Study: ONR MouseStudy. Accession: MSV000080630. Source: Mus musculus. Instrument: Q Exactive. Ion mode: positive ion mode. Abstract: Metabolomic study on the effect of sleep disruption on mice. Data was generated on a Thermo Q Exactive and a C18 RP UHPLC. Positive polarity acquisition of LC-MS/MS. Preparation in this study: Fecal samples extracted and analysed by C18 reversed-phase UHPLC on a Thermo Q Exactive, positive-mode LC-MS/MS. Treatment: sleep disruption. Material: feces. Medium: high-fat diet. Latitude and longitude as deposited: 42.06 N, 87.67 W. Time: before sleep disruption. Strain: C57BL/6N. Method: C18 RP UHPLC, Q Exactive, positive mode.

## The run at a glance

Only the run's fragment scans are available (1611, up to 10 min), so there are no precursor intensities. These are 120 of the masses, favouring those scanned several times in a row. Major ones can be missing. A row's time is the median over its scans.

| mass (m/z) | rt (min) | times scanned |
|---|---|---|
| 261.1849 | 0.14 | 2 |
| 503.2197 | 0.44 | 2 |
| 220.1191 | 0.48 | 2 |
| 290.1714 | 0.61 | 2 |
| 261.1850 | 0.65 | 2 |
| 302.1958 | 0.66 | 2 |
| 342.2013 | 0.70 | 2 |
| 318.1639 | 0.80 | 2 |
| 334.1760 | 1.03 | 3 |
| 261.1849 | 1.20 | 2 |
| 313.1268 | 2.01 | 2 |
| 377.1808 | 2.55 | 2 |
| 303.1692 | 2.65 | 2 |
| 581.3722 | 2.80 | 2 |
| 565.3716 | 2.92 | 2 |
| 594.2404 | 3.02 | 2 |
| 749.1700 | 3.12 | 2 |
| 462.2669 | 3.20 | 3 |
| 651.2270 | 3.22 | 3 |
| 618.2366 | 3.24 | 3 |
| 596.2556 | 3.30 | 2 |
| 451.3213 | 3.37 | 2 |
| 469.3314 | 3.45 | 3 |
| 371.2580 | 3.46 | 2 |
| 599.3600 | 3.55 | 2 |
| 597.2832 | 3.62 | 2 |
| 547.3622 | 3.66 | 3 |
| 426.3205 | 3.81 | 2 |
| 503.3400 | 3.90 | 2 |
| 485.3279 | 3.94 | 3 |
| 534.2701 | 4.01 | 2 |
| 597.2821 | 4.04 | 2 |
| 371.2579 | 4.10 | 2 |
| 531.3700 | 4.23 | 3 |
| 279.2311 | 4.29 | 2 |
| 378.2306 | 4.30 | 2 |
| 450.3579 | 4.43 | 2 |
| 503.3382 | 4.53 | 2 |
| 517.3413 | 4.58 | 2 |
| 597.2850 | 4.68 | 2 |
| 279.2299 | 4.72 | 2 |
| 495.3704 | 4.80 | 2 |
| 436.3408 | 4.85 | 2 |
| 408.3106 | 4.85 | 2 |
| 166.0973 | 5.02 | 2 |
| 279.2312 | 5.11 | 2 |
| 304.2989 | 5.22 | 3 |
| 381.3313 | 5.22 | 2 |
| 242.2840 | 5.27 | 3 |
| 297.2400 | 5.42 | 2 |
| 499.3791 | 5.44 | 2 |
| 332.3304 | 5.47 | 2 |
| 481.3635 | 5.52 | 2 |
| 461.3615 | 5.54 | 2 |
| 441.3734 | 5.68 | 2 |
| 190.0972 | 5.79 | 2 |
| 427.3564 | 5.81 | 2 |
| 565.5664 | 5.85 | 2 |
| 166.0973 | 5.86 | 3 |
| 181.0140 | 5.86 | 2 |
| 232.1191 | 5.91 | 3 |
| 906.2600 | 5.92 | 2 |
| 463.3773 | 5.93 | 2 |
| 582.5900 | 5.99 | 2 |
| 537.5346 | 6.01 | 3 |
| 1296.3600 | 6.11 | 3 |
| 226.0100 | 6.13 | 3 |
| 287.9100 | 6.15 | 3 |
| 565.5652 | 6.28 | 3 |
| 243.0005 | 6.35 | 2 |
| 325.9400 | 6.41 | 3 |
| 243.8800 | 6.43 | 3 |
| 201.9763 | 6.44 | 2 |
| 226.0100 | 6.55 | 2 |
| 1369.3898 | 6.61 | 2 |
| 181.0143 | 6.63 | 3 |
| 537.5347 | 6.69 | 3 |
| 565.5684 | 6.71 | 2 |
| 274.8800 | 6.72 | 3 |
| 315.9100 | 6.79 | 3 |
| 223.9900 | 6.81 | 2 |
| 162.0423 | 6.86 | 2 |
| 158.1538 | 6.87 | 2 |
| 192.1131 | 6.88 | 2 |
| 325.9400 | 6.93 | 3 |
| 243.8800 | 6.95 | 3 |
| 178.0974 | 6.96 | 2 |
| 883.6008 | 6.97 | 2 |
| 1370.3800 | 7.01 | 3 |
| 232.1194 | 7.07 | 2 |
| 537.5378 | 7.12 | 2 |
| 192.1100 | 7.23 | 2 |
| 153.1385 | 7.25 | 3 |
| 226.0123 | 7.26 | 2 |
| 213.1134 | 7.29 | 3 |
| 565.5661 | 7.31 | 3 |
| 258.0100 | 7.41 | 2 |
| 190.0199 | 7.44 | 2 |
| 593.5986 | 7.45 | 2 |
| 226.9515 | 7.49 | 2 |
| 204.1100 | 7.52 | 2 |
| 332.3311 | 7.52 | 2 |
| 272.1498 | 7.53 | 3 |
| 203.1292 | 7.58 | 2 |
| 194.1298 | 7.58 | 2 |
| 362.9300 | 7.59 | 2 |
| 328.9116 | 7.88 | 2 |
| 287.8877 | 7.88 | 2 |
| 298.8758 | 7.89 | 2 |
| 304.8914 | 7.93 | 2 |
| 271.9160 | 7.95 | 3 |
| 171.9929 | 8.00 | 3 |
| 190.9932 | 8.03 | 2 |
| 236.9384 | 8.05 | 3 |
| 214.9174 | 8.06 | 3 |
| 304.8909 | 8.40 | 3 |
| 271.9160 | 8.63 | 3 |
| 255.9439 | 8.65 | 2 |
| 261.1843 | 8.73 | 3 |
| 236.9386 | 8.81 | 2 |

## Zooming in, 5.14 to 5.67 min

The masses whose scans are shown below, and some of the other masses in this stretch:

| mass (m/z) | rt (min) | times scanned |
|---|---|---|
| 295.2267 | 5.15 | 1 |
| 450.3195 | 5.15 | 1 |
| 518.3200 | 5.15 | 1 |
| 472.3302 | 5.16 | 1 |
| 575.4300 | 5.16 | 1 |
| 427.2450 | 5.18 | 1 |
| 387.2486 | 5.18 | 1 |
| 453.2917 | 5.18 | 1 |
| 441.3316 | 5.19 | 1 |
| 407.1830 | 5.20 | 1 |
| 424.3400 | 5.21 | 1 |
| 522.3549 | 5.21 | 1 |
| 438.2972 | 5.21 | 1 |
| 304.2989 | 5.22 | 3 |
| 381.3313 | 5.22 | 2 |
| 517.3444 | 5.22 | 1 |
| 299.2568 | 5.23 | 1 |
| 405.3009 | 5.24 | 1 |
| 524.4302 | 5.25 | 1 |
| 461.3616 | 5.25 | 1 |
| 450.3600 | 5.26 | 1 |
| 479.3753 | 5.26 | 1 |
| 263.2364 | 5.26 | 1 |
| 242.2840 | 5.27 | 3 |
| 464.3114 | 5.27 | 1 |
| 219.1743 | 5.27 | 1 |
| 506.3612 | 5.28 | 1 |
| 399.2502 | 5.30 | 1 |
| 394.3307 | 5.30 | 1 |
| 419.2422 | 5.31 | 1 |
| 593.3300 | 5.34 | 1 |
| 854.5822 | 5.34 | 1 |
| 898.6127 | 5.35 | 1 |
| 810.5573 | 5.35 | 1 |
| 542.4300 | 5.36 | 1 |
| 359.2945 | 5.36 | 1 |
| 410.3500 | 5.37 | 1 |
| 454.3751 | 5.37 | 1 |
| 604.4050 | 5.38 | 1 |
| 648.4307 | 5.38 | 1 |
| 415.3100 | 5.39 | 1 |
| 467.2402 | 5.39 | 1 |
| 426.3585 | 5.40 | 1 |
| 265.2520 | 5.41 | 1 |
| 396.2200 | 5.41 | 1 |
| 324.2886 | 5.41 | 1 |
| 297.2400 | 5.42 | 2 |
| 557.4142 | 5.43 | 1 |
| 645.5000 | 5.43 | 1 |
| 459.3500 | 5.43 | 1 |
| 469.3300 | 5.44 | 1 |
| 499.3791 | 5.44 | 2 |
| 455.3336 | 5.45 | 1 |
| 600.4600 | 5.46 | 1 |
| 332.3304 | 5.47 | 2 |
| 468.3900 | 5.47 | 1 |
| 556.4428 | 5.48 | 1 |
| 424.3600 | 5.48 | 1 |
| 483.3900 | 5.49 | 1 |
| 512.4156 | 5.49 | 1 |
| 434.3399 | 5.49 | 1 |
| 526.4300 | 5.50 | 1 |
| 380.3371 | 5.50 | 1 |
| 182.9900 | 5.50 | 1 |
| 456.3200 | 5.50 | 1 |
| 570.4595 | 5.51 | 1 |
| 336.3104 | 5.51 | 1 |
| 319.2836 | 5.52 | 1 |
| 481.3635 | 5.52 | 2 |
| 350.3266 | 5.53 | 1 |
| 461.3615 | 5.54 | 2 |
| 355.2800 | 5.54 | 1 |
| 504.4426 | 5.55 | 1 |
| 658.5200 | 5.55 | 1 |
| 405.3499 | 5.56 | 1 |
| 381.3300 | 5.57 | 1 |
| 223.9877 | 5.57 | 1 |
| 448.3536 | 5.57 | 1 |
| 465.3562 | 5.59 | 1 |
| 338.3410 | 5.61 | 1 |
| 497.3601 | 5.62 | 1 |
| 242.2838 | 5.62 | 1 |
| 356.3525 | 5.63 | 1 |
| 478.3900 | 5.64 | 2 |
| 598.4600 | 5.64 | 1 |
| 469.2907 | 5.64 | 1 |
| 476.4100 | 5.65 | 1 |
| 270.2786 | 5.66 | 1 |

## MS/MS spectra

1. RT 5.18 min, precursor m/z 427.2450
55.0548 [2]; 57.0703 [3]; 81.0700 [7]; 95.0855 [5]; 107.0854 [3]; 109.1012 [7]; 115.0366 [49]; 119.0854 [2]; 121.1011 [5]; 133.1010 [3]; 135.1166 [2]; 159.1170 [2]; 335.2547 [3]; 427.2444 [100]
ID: By mass alone: 133.1010 C10H13+, 121.1011 C9H13+, 109.1012 C8H13+, 107.0854 C8H11+, 95.0855 C7H11+, 81.0700 C6H9+, 57.0703 C4H9+.

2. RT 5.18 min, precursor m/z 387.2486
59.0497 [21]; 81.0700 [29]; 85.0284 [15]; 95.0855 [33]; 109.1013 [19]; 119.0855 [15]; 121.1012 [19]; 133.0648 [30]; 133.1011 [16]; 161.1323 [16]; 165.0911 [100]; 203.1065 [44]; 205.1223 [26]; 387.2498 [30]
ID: Tentatively 9'-Carboxy-alpha-tocotrienol, CC(=CCCC1(C)CCc2c(C)c(O)c(C)c(C)c2O1)CCC=C(C)C(=O)O or a related isomer (C24H34O4, [M+H]+). Confidence 0.51.
Possible structures for C24H34O4 [M+H]+ (probability):
0.35 9'-Carboxy-alpha-tocotrienol, CC(=CCCC1(C)CCc2c(C)c(O)c(C)c(C)c2O1)CCC=C(C)C(=O)O
0.10 CC(C)=CCCC(C)=CCOC(=O)C1(C)CCc2c(C)c(O)c(C)c(C)c2O1
0.07 CC(=CCCC1(C)CCc2cc(O)cc(C)c2O1)CCC=C(C)CCC(=O)O
0.48 something else
Peak formulas, by exact mass:
387.2498 = precursor
205.1223 = C13H17O2+
203.1065 = C13H15O2+
165.0911 = C10H13O2+
161.1323 = C12H17+
133.1011 = C10H13+
133.0648 = C9H9O+
121.1012 = C9H13+
119.0855 = C9H11+
109.1013 = C8H13+
95.0855 = C7H11+
85.0284 = C4H5O2+
81.0700 = C6H9+
59.0497 = C3H7O+

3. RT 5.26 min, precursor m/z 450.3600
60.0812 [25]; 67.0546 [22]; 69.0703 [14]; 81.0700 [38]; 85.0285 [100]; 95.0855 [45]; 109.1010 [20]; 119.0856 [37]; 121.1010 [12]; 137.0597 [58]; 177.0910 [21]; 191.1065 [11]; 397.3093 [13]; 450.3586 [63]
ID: Composition C27H48NO4+; not identified further. Confidence 1.00.
Peak formulas, by exact mass:
450.3586 = precursor
397.3093 = C27H41O2+
191.1065 = C12H15O2+
177.0910 = C11H13O2+
137.0597 = C8H9O2+
121.1010 = C9H13+
119.0856 = C9H11+
109.1010 = C8H13+
95.0855 = C7H11+
85.0285 = C4H5O2+
81.0700 = C6H9+
69.0703 = C5H9+
67.0546 = C5H7+
60.0812 = C3H10N+

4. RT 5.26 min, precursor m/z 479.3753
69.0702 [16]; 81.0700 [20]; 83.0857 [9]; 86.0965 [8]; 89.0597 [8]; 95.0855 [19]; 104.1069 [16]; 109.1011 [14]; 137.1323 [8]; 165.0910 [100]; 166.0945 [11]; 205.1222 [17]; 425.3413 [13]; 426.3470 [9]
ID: C29H51O5+; most likely C29H50O5 as [M+H]+. No structure assigned. Confidence 0.95. Class: Prenol lipids.
Peak formulas, by exact mass:
425.3413 = C29H45O2+
205.1222 = C13H17O2+
165.0910 = C10H13O2+
137.1323 = C10H17+
109.1011 = C8H13+
95.0855 = C7H11+
83.0857 = C6H11+
81.0700 = C6H9+
69.0702 = C5H9+

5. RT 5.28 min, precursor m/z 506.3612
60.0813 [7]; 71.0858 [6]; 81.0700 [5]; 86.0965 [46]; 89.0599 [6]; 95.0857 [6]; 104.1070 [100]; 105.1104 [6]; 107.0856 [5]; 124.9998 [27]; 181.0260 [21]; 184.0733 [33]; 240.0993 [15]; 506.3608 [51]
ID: C26H53NO6P+; most likely C26H52NO6P as [M+H]+. No structure assigned. Confidence 0.91. Class: Glycerophospholipids.
Peak formulas, by exact mass:
506.3608 = precursor
240.0993 = C8H19NO5P+
184.0733 = C5H15NO4P+
181.0260 = C5H10O5P+
124.9998 = C2H6O4P+
107.0856 = C8H11+
104.1070 = C5H14NO+
95.0857 = C7H11+
86.0965 = C5H12N+
81.0700 = C6H9+
71.0858 = C5H11+
60.0813 = C3H10N+

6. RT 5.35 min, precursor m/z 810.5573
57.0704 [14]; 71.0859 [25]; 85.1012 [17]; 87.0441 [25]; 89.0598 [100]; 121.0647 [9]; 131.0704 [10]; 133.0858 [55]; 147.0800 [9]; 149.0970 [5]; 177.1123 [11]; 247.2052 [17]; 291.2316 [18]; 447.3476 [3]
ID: C41H80NO14+; most likely C41H76O14 as [M+NH4]+. No structure assigned. Confidence 0.94. Class: Phenol ethers.
Possible structures for C41H76O14 [M+NH4]+ (probability):
0.46 CCCCCCCCCc1ccc(OCCOCCOCCOCCOCCOCCOCCOCCOCCOCCOCCOCCOCCO)cc1
0.07 CCCCCCC(C)(C)c1ccc(OCCOCCOCCOCCOCCOCCOCCOCCOCCOCCOCCOCCOCCO)cc1
0.05 CCC(C)CCC(CC)c1ccc(OCCOCCOCCOCCOCCOCCOCCOCCOCCOCCOCCOCCOCCO)cc1
0.04 CCCCCC(C)(CC)c1ccc(OCCOCCOCCOCCOCCOCCOCCOCCOCCOCCOCCOCCOCCO)cc1
0.38 something else
Peak formulas, by exact mass:
291.2316 = C19H31O2+
247.2052 = C17H27O+
177.1123 = C8H17O4+
149.0970 = C10H13O+
147.0800 = C10H11O+
133.0858 = C6H13O3+
131.0704 = C6H11O3+
121.0647 = C8H9O+
89.0598 = C4H9O2+
87.0441 = C4H7O2+
85.1012 = C6H13+
71.0859 = C5H11+
57.0704 = C4H9+

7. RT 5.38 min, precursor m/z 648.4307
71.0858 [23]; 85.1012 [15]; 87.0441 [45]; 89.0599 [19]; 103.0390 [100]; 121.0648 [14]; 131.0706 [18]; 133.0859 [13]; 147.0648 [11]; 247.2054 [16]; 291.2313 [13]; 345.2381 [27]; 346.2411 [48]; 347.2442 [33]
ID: C33H62NO11+; most likely C33H58O11 as [M+NH4]+. No structure assigned. Confidence 0.99.
Possible structures for C33H58O11 [M+NH4]+ (probability):
0.19 CCCCCCCCCc1ccc(OCCOCCOCCOCCOCCOCCOCCOCCOCC(=O)O)cc1 (in silico)
0.06 CCC(C)CCC(CC)c1ccc(OCCOCCOCCOCCOCCOCCOCCOCCOCC(=O)O)cc1
0.75 something else
Peak formulas, by exact mass:
347.2442 = C18H35O6+
291.2313 = C19H31O2+
247.2054 = C17H27O+
147.0648 = C6H11O4+
133.0859 = C6H13O3+
131.0706 = C6H11O3+
121.0648 = C8H9O+
103.0390 = C4H7O3+
89.0599 = C4H9O2+
87.0441 = C4H7O2+
85.1012 = C6H13+
71.0858 = C5H11+

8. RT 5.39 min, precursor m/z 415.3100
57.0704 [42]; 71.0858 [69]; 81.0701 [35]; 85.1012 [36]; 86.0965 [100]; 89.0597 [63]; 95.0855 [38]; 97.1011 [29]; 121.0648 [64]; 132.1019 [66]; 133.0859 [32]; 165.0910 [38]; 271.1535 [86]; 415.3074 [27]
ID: By mass alone: 97.1011 C7H13+, 95.0855 C7H11+, 89.0597 C4H9O2+, 86.0965 C5H12N+, 85.1012 C6H13+, 81.0701 C6H9+, 71.0858 C5H11+, 57.0704 C4H9+.

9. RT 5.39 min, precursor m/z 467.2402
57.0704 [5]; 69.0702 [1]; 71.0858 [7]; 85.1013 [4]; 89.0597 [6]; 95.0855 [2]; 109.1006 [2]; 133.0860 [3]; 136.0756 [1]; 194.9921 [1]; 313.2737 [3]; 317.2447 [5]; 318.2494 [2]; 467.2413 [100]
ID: By mass alone: 95.0855 C7H11+, 89.0597 C4H9O2+, 85.1013 C6H13+, 71.0858 C5H11+, 69.0702 C5H9+, 57.0704 C4H9+.

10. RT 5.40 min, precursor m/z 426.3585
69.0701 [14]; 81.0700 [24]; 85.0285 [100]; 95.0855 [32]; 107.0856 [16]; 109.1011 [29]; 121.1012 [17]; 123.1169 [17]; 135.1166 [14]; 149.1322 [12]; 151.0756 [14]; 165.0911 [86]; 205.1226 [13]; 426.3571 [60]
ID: Composition C25H48NO4+; not identified further. This scan alone may not settle the call. Confidence 0.97.
Peak formulas, by exact mass:
426.3571 = precursor
205.1226 = C13H17O2+
165.0911 = C10H13O2+
151.0756 = C9H11O2+
149.1322 = C11H17+
135.1166 = C10H15+
123.1169 = C9H15+
121.1012 = C9H13+
109.1011 = C8H13+
107.0856 = C8H11+
95.0855 = C7H11+
85.0285 = C4H5O2+
81.0700 = C6H9+
69.0701 = C5H9+

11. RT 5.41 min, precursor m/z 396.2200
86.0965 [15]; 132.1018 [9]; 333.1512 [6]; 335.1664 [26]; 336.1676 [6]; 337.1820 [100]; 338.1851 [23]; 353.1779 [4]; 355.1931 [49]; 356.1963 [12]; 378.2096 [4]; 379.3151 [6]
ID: By mass alone: 86.0965 C5H12N+. Tentative formulas, best first: C24H30NO4+, score 0.42.

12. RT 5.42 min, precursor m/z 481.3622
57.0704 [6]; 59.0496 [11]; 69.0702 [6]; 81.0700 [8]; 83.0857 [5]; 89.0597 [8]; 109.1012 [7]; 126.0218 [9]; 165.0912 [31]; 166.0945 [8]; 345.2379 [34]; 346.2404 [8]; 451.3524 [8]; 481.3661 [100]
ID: Best ion formula, uncertain: C30H50NaO3+. This scan alone may not settle the call. Confidence 0.76.
Peak formulas, by exact mass:
481.3661 = precursor
451.3524 = C29H48NaO2+
345.2379 = C20H34NaO3+
165.0912 = C10H13O2+
109.1012 = C8H13+
83.0857 = C6H11+
81.0700 = C6H9+
69.0702 = C5H9+
59.0496 = C3H7O+
57.0704 = C4H9+

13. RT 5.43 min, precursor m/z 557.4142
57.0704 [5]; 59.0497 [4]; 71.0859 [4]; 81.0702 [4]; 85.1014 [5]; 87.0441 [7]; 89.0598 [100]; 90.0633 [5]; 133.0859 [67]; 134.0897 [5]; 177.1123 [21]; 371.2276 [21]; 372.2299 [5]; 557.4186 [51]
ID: By mass alone: 89.0598 C4H9O2+, 87.0441 C4H7O2+, 85.1014 C6H13+. Tentative formulas, best first: C30H57N2O7+, score 0.12.

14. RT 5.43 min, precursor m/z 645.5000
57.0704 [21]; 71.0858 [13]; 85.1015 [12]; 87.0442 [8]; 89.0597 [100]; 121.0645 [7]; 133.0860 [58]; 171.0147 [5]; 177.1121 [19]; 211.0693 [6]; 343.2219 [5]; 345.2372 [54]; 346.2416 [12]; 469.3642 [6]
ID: Best ion formula, uncertain: C32H70NO11+. The selected precursor is its M+1 isotope peak. Confidence 0.70.

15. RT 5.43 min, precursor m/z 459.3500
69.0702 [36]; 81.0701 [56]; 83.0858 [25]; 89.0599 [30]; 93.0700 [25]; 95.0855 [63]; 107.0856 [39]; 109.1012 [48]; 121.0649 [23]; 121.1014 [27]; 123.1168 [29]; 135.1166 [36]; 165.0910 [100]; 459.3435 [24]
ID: C29H47O4+; most likely C29H46O4 as [M+H]+. No structure assigned. This scan alone may not settle the call. Confidence 0.79.
Peak formulas, by exact mass:
459.3435 = precursor
165.0910 = C10H13O2+
135.1166 = C10H15+
123.1168 = C9H15+
121.1014 = C9H13+
121.0649 = C8H9O+
109.1012 = C8H13+
107.0856 = C8H11+
95.0855 = C7H11+
93.0700 = C7H9+
83.0858 = C6H11+
81.0701 = C6H9+
69.0702 = C5H9+

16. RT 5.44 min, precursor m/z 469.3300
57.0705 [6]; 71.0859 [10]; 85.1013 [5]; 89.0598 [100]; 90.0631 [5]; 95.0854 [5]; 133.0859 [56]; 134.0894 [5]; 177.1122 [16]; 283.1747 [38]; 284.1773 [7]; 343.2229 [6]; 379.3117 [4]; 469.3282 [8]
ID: C28H46NaO4+; most likely C28H46O4 as [M+Na]+. No structure assigned. Confidence 0.74.
Peak formulas, by exact mass:
469.3282 = precursor
343.2229 = C20H32NaO3+
95.0854 = C7H11+
85.1013 = C6H13+
71.0859 = C5H11+
57.0705 = C4H9+

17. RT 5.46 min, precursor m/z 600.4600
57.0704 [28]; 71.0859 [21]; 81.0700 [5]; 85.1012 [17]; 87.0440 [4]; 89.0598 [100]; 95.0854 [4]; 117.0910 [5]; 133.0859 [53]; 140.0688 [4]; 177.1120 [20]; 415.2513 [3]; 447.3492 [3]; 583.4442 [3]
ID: By mass alone: 89.0598 C4H9O2+, 85.1012 C6H13+, 71.0859 C5H11+, 57.0704 C4H9+.

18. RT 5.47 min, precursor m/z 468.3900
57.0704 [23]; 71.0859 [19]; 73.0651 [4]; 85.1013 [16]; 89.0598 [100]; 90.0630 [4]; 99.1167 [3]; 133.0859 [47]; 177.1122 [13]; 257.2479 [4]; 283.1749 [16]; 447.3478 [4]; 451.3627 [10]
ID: Tentatively Hexaethylene glycol monododecyl ether, CCCCCCCCCCCCOCCOCCOCCOCCOCCOCCO or a related isomer (C24H50O7, [M+NH4]+). Confidence 0.57. Class: Organooxygen compounds.
Peak formulas, by exact mass:
451.3627 = C24H51O7+
283.1749 = C12H27O7+
257.2479 = C16H33O2+
85.1013 = C6H13+
73.0651 = C4H9O+
71.0859 = C5H11+
57.0704 = C4H9+

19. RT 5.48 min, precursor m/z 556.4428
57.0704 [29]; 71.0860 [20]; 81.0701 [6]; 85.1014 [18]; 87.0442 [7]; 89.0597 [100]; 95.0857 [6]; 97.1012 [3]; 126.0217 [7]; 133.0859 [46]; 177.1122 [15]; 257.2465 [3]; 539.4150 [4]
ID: Likely Octaethylene glycol monododecyl ether, CCCCCCCCCCCCOCCOCCOCCOCCOCCOCCOCCOCCO or a close isomer (C28H58O9, [M+NH4]+). Confidence 0.73. Class: Organooxygen compounds.
Peak formulas, by exact mass:
177.1122 = C8H17O4+
133.0859 = C6H13O3+
95.0857 = C7H11+
89.0597 = C4H9O2+
87.0442 = C4H7O2+
85.1014 = C6H13+
81.0701 = C6H9+
71.0860 = C5H11+
57.0704 = C4H9+

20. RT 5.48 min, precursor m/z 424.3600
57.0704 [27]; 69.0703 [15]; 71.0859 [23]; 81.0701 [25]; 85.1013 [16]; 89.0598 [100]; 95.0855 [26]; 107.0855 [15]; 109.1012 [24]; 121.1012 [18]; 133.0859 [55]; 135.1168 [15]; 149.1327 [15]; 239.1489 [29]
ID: Likely Laureth-5, CCCCCCCCCCCCOCCOCCOCCOCCOCCO or a close isomer (C22H46O6, [M+NH4]+). Confidence 0.70. Class: Organooxygen compounds. This scan alone may not settle the call.
Possible structures for C22H46O6 [M+NH4]+ (probability):
0.40 Laureth-5, CCCCCCCCCCCCOCCOCCOCCOCCOCCO
0.13 CCCCCCCCCCC(C)OCCOCCOCCOCCOCCO
0.07 CCCCCCCCCC(CC)OCCOCCOCCOCCOCCO
0.03 CCCCCCCC(CCCC)OCCOCCOCCOCCOCCO
0.37 something else
Peak formulas, by exact mass:
239.1489 = C10H23O6+
149.1327 = C11H17+
135.1168 = C10H15+
121.1012 = C9H13+
109.1012 = C8H13+
107.0855 = C8H11+
95.0855 = C7H11+
85.1013 = C6H13+
81.0701 = C6H9+
71.0859 = C5H11+
69.0703 = C5H9+
57.0704 = C4H9+

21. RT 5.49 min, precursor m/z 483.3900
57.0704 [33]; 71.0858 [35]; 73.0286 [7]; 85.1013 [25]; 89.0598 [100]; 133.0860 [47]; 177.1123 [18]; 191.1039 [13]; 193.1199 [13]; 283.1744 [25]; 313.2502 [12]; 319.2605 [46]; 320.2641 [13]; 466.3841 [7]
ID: By mass alone: 89.0598 C4H9O2+, 85.1013 C6H13+, 73.0286 C3H5O2+, 71.0858 C5H11+, 57.0704 C4H9+.

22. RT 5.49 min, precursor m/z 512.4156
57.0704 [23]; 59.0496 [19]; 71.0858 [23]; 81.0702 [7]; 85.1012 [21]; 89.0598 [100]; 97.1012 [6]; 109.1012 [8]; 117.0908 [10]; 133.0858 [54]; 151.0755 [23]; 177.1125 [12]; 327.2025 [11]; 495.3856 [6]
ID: Tentatively Dodecylheptaglycol, CCCCCCCCCCCCOCCOCCOCCOCCOCCOCCOCCO or a related isomer (C26H54O8, [M+NH4]+). Confidence 0.51. Class: Organooxygen compounds.
Peak formulas, by exact mass:
495.3856 = C26H55O8+
327.2025 = C14H31O8+
177.1125 = C8H17O4+
151.0755 = C9H11O2+
133.0858 = C6H13O3+
117.0908 = C6H13O2+
109.1012 = C8H13+
97.1012 = C7H13+
89.0598 = C4H9O2+
85.1012 = C6H13+
81.0702 = C6H9+
71.0858 = C5H11+
59.0496 = C3H7O+
57.0704 = C4H9+

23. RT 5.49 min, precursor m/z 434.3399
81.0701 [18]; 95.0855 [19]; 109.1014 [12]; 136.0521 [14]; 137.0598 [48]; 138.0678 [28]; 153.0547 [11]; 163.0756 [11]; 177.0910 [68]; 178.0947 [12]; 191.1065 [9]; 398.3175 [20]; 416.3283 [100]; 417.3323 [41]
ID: Losses from the precursor: H2O to 416.3283, 2 H2O to 398.3175. Tentative formulas, best first: C25H44N3O3+, score 0.58. The first would be C25H43N3O3 as [M+H]+. Assuming C25H44N3O3+: fragments: 416.3283 C25H42N3O2+, 398.3175 C25H40N3O+, 191.1065 C12H15O2+, 177.0910 C11H13O2+, 163.0756 C10H11O2+, 153.0547 C8H9O3+, 137.0598 C8H9O2+, 109.1014 C8H13+, 95.0855 C7H11+, 81.0701 C6H9+.

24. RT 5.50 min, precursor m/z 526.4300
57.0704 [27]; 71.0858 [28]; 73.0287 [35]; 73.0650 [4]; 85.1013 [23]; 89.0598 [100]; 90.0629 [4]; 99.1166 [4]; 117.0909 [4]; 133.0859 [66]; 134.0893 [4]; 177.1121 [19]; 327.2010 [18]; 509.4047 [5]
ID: Tentatively CCCCCCCCCCCCCOCCOCCOCCOCCOCCOCCOCCO or a related isomer (C27H56O8, [M+NH4]+). Confidence 0.69. Class: Organooxygen compounds.
Peak formulas, by exact mass:
509.4047 = C27H57O8+
327.2010 = C14H31O8+
85.1013 = C6H13+
73.0287 = C3H5O2+
71.0858 = C5H11+
57.0704 = C4H9+

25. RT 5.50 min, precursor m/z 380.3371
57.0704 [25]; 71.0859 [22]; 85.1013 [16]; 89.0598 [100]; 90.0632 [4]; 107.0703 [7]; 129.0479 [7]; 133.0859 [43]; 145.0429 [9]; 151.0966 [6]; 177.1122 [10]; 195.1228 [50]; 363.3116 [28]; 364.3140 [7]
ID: Likely 3,6,9,12-Tetraoxatetracosan-1-ol, CCCCCCCCCCCCOCCOCCOCCOCCO or a close isomer (C20H42O5, [M+NH4]+). Confidence 0.75. Class: Organooxygen compounds.
Peak formulas, by exact mass:
363.3116 = C20H43O5+
195.1228 = C8H19O5+
151.0966 = C6H15O4+
107.0703 = C4H11O3+
85.1013 = C6H13+
71.0859 = C5H11+
57.0704 = C4H9+

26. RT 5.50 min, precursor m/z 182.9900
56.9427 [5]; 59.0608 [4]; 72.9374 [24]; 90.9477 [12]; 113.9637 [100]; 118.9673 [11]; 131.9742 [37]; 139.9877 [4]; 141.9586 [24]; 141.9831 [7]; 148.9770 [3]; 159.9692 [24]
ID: Reads as inorganic or metal-containing ion. Confidence 0.80.

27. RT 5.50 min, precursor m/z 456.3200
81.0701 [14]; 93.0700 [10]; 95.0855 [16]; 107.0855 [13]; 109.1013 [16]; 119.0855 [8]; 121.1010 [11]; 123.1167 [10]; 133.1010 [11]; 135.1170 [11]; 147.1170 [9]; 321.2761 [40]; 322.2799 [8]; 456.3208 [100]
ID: By mass alone: 147.1170 C11H15+, 135.1170 C10H15+, 133.1010 C10H13+, 123.1167 C9H15+, 121.1010 C9H13+, 119.0855 C9H11+, 109.1013 C8H13+, 107.0855 C8H11+, 95.0855 C7H11+, 93.0700 C7H9+, 81.0701 C6H9+.

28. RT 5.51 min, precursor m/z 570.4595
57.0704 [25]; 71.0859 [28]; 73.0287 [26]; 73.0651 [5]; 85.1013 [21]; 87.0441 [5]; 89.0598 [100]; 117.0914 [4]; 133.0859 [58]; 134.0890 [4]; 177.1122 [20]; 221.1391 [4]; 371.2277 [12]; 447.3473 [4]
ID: Tentatively CCCCCCCCCCCCCOCCOCCOCCOCCOCCOCCOCCOCCO or a related isomer (C29H60O9, [M+NH4]+). Confidence 0.54.
Peak formulas, by exact mass:
371.2277 = C16H35O9+
221.1391 = C10H21O5+
177.1122 = C8H17O4+
133.0859 = C6H13O3+
89.0598 = C4H9O2+
87.0441 = C4H7O2+
85.1013 = C6H13+
73.0651 = C4H9O+
73.0287 = C3H5O2+
71.0859 = C5H11+
57.0704 = C4H9+

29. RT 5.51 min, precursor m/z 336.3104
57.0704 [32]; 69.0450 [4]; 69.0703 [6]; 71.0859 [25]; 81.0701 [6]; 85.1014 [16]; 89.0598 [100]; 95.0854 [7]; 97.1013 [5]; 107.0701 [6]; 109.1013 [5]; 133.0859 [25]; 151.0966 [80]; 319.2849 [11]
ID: Likely Triethylene Glycol Monododecyl Ether, CCCCCCCCCCCCOCCOCCOCCO or a close isomer (C18H38O4, [M+NH4]+). Confidence 0.79. Class: Organooxygen compounds.
Peak formulas, by exact mass:
319.2849 = C18H39O4+
151.0966 = C6H15O4+
109.1013 = C8H13+
107.0701 = C4H11O3+
97.1013 = C7H13+
95.0854 = C7H11+
85.1014 = C6H13+
81.0701 = C6H9+
71.0859 = C5H11+
69.0703 = C5H9+
57.0704 = C4H9+

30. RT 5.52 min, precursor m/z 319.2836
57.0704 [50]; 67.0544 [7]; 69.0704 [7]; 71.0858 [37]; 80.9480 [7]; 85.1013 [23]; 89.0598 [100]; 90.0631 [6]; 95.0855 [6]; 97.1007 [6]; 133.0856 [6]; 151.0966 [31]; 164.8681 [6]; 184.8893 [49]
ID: Elutes with scan 29, and the two masses fit one molecule, C18H38O4, as [M+NH4]+ there and [M+H]+ here. Likely Triethylene Glycol Monododecyl Ether, CCCCCCCCCCCCOCCOCCOCCO or a close isomer (C18H38O4, [M+H]+). Confidence 0.74. Class: Organooxygen compounds.
Peak formulas, by exact mass:
151.0966 = C6H15O4+
97.1007 = C7H13+
95.0855 = C7H11+
85.1013 = C6H13+
71.0858 = C5H11+
69.0704 = C5H9+
67.0544 = C5H7+
57.0704 = C4H9+

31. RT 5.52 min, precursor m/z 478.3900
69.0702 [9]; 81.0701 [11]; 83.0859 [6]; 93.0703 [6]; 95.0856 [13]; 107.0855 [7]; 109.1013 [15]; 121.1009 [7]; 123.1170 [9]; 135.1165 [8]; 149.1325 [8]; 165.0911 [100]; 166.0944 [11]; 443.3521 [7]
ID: C29H52NO4+; most likely C29H48O4 as [M+NH4]+. No structure assigned. Confidence 0.99. Class: Prenol lipids.
Possible structures for C29H48O4 [M+NH4]+ (probability):
0.48 13'-carboxy-alpha-tocopherol, Cc1c(C)c2c(c(C)c1O)CCC(C)(CCCC(C)CCCC(C)CCCC(C)C(=O)O)O2
0.52 something else
Peak formulas, by exact mass:
443.3521 = C29H47O3+
165.0911 = C10H13O2+
149.1325 = C11H17+
135.1165 = C10H15+
123.1170 = C9H15+
121.1009 = C9H13+
109.1013 = C8H13+
107.0855 = C8H11+
95.0856 = C7H11+
93.0703 = C7H9+
83.0859 = C6H11+
81.0701 = C6H9+
69.0702 = C5H9+

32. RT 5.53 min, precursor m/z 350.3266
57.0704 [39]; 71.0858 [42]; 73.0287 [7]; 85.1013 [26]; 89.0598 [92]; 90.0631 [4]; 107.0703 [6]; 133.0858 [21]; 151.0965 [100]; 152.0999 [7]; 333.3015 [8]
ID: Tentatively 2-[2-(2-tridecoxyethoxy)ethoxy]ethanol, CCCCCCCCCCCCCOCCOCCOCCO or a related isomer (C19H40O4, [M+NH4]+). Confidence 0.59. Class: Organooxygen compounds.
Peak formulas, by exact mass:
333.3015 = C19H41O4+
151.0965 = C6H15O4+
107.0703 = C4H11O3+
85.1013 = C6H13+
73.0287 = C3H5O2+
71.0858 = C5H11+
57.0704 = C4H9+

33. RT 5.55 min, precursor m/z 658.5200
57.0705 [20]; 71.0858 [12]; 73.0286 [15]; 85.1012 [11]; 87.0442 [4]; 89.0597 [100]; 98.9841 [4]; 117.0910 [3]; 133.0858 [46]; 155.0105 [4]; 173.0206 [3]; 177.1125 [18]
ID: By mass alone: 89.0597 C4H9O2+, 85.1012 C6H13+, 73.0286 C3H5O2+, 71.0858 C5H11+, 57.0705 C4H9+.

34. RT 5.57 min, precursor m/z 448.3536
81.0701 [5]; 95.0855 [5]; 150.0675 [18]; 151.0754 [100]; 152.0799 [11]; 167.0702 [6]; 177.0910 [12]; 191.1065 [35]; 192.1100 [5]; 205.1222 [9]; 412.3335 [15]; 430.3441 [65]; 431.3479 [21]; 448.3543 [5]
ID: Best formula C26H45N3O3 as [M+H]+; not identified further.
Peak formulas, by exact mass:
448.3543 = precursor
430.3441 = C26H44N3O2+
412.3335 = C26H42N3O+
205.1222 = C13H17O2+
191.1065 = C12H15O2+
177.0910 = C11H13O2+
167.0702 = C9H11O3+
151.0754 = C9H11O2+
95.0855 = C7H11+
81.0701 = C6H9+

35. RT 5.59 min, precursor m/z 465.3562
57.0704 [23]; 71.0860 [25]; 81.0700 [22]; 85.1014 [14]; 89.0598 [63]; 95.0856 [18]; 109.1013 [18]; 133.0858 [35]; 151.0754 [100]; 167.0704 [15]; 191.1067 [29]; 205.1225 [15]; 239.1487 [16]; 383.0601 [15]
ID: C28H49O5+; most likely C28H48O5 as [M+H]+. No structure assigned. Confidence 0.89.
Possible structures for C28H48O5 [M+H]+ (probability):
0.13 Cc1c(O)cc2c(c1C)OC(C)(CCCC(C)CCCC(C)(O)CCC(O)C(C)(C)O)CC2 (in silico)
0.04 Cc1cc(O)c(C)c(CCC(C)(O)CCCC(C)CCCC(C)CCCC(C)C(=O)O)c1O (in silico)
0.83 something else
Peak formulas, by exact mass:
205.1225 = C13H17O2+
191.1067 = C12H15O2+
167.0704 = C9H11O3+
151.0754 = C9H11O2+
109.1013 = C8H13+
95.0856 = C7H11+
85.1014 = C6H13+
81.0700 = C6H9+
71.0860 = C5H11+
57.0704 = C4H9+

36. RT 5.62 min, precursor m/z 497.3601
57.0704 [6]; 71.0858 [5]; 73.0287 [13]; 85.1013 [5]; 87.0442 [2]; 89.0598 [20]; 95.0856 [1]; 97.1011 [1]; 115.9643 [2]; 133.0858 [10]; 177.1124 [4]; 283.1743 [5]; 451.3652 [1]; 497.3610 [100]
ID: Composition C30H50NaO4+; not identified further. This ion alone may not settle the call. Confidence 0.90.
Peak formulas, by exact mass:
497.3610 = precursor
97.1011 = C7H13+
95.0856 = C7H11+
87.0442 = C4H7O2+
85.1013 = C6H13+
73.0287 = C3H5O2+
71.0858 = C5H11+
57.0704 = C4H9+

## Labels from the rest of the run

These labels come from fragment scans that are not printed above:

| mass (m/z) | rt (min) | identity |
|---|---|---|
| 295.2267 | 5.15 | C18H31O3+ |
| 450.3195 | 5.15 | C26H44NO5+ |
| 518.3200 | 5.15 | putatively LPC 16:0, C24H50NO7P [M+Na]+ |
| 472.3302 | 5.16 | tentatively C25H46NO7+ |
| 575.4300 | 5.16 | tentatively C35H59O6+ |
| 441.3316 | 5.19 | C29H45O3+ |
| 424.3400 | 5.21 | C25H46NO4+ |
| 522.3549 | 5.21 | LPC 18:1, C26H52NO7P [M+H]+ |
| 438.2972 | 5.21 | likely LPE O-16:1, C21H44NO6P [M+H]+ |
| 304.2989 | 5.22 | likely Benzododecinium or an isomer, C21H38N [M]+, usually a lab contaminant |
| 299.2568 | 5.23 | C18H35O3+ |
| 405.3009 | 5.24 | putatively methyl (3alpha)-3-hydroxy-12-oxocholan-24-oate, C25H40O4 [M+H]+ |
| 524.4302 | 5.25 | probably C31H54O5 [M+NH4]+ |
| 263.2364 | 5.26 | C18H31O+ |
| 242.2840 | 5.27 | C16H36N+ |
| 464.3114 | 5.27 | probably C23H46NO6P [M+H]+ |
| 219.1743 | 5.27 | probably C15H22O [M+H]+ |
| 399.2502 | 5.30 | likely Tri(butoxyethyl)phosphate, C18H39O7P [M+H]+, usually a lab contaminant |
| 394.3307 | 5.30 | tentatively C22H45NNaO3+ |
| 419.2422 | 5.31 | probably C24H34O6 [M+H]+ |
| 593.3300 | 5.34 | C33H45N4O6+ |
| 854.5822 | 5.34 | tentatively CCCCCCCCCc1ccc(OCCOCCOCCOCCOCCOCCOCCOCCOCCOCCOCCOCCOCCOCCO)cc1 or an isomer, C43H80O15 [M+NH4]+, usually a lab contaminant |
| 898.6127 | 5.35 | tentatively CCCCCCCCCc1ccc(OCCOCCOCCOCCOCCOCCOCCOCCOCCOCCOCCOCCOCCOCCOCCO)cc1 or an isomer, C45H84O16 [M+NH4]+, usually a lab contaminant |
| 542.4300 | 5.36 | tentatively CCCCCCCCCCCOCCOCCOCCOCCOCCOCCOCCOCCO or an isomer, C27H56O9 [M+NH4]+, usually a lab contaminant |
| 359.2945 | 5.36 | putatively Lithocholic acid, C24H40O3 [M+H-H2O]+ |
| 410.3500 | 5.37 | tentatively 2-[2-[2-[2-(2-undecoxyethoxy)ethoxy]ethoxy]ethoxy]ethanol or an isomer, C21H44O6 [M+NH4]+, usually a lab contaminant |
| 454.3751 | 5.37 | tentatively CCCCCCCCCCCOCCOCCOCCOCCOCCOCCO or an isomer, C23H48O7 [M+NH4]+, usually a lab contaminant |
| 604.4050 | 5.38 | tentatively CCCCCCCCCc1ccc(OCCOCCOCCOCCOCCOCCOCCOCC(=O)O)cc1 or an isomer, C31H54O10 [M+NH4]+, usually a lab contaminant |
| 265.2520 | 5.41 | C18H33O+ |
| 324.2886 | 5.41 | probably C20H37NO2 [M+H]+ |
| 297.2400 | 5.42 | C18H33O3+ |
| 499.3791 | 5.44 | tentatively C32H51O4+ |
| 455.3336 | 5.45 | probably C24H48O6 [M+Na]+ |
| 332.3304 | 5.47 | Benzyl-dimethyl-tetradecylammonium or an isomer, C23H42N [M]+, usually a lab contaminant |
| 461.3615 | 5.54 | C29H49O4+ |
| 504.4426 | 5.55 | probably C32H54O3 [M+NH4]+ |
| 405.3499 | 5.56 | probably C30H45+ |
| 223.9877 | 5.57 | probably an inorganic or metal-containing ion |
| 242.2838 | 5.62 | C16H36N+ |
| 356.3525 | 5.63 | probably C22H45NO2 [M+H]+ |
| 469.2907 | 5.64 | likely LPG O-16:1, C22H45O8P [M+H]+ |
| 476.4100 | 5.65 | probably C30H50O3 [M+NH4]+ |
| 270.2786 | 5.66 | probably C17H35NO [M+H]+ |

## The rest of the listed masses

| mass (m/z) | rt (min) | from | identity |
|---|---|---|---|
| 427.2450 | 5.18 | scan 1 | unassigned |
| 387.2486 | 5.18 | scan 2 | tentatively 9'-Carboxy-alpha-tocotrienol or an isomer, C24H34O4 [M+H]+ |
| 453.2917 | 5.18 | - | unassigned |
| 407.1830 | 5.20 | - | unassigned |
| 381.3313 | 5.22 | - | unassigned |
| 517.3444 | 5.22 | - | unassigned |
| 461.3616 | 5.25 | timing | probably [M+H-H2O]+ of the molecule that gives 479.3753 (C29H50O5) |
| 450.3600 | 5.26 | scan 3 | C27H48NO4+ |
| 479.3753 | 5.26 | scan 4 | probably C29H50O5 [M+H]+ |
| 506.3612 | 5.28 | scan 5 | probably C26H52NO6P [M+H]+ |
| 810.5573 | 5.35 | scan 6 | probably C41H76O14 [M+NH4]+ |
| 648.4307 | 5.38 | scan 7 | probably C33H58O11 [M+NH4]+ |
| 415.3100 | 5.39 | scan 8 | unassigned |
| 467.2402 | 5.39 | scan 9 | unassigned |
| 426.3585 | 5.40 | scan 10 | probably C25H48NO4+ |
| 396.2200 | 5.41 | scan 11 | unassigned |
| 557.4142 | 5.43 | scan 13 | unassigned |
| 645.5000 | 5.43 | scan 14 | perhaps an isotope peak of C32H70NO11+ |
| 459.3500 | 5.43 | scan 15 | probably C29H46O4 [M+H]+ |
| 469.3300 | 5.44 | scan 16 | probably C28H46O4 [M+Na]+ |
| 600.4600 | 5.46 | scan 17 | unassigned |
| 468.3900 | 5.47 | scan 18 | tentatively Hexaethylene glycol monododecyl ether or an isomer, C24H50O7 [M+NH4]+, usually a lab contaminant |
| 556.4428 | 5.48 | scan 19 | likely Octaethylene glycol monododecyl ether or an isomer, C28H58O9 [M+NH4]+, usually a lab contaminant |
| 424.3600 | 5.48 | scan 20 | likely Laureth-5 or an isomer, C22H46O6 [M+NH4]+, usually a lab contaminant |
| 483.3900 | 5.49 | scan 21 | unassigned |
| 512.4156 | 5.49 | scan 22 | tentatively Dodecylheptaglycol or an isomer, C26H54O8 [M+NH4]+, usually a lab contaminant |
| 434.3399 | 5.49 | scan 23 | unassigned |
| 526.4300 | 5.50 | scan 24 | tentatively CCCCCCCCCCCCCOCCOCCOCCOCCOCCOCCOCCO or an isomer, C27H56O8 [M+NH4]+, usually a lab contaminant |
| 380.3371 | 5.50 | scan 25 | likely 3,6,9,12-Tetraoxatetracosan-1-ol or an isomer, C20H42O5 [M+NH4]+, usually a lab contaminant |
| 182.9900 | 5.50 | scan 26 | probably an inorganic or metal-containing ion |
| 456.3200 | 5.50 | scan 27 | unassigned |
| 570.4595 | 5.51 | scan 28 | tentatively CCCCCCCCCCCCCOCCOCCOCCOCCOCCOCCOCCOCCO or an isomer, C29H60O9 [M+NH4]+, usually a lab contaminant |
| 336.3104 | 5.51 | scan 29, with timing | probably [M+NH4]+ of the molecule that gives 319.2836 (likely Triethylene Glycol Monododecyl Ether or an isomer), usually a lab contaminant |
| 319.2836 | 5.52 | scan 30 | likely Triethylene Glycol Monododecyl Ether or an isomer, C18H38O4 [M+H]+, usually a lab contaminant |
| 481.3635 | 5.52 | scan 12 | tentatively C30H50NaO3+ |
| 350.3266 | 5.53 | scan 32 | tentatively 2-[2-(2-tridecoxyethoxy)ethoxy]ethanol or an isomer, C19H40O4 [M+NH4]+, usually a lab contaminant |
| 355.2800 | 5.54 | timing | probably [M+Na]+ of the molecule that gives 350.3266 (tentatively 2-[2-(2-tridecoxyethoxy)ethoxy]ethanol or an isomer), usually a lab contaminant |
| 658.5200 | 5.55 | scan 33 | unassigned |
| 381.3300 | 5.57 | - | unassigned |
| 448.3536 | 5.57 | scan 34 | probably C26H45N3O3 [M+H]+ |
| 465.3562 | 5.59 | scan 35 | probably C28H48O5 [M+H]+ |
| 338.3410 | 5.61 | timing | probably [M+H-H2O]+ of the molecule that gives 356.3525 (C22H45NO2) |
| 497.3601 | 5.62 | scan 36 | probably C30H50NaO4+ |
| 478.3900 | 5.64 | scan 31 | probably C29H48O4 [M+NH4]+ |
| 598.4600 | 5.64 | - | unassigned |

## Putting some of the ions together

- At 5.26 min, 2 masses probably come from one molecule, C29H50O5: 479.3753 [M+H]+ and 461.3616 [M+H-H2O]+.
- At 5.52 min, 2 masses probably come from one molecule, likely Triethylene Glycol Monododecyl Ether or an isomer (C18H38O4), usually a lab contaminant: 319.2836 [M+H]+ and 336.3104 [M+NH4]+.
- At 5.53 min, 2 masses probably come from one molecule, tentatively 2-[2-(2-tridecoxyethoxy)ethoxy]ethanol or an isomer (C19H40O4), usually a lab contaminant: 350.3266 [M+NH4]+ and 355.2800 [M+Na]+.
- At 5.63 min, 2 masses probably come from one molecule, C22H45NO2: 356.3525 [M+H]+ and 338.3410 [M+H-H2O]+.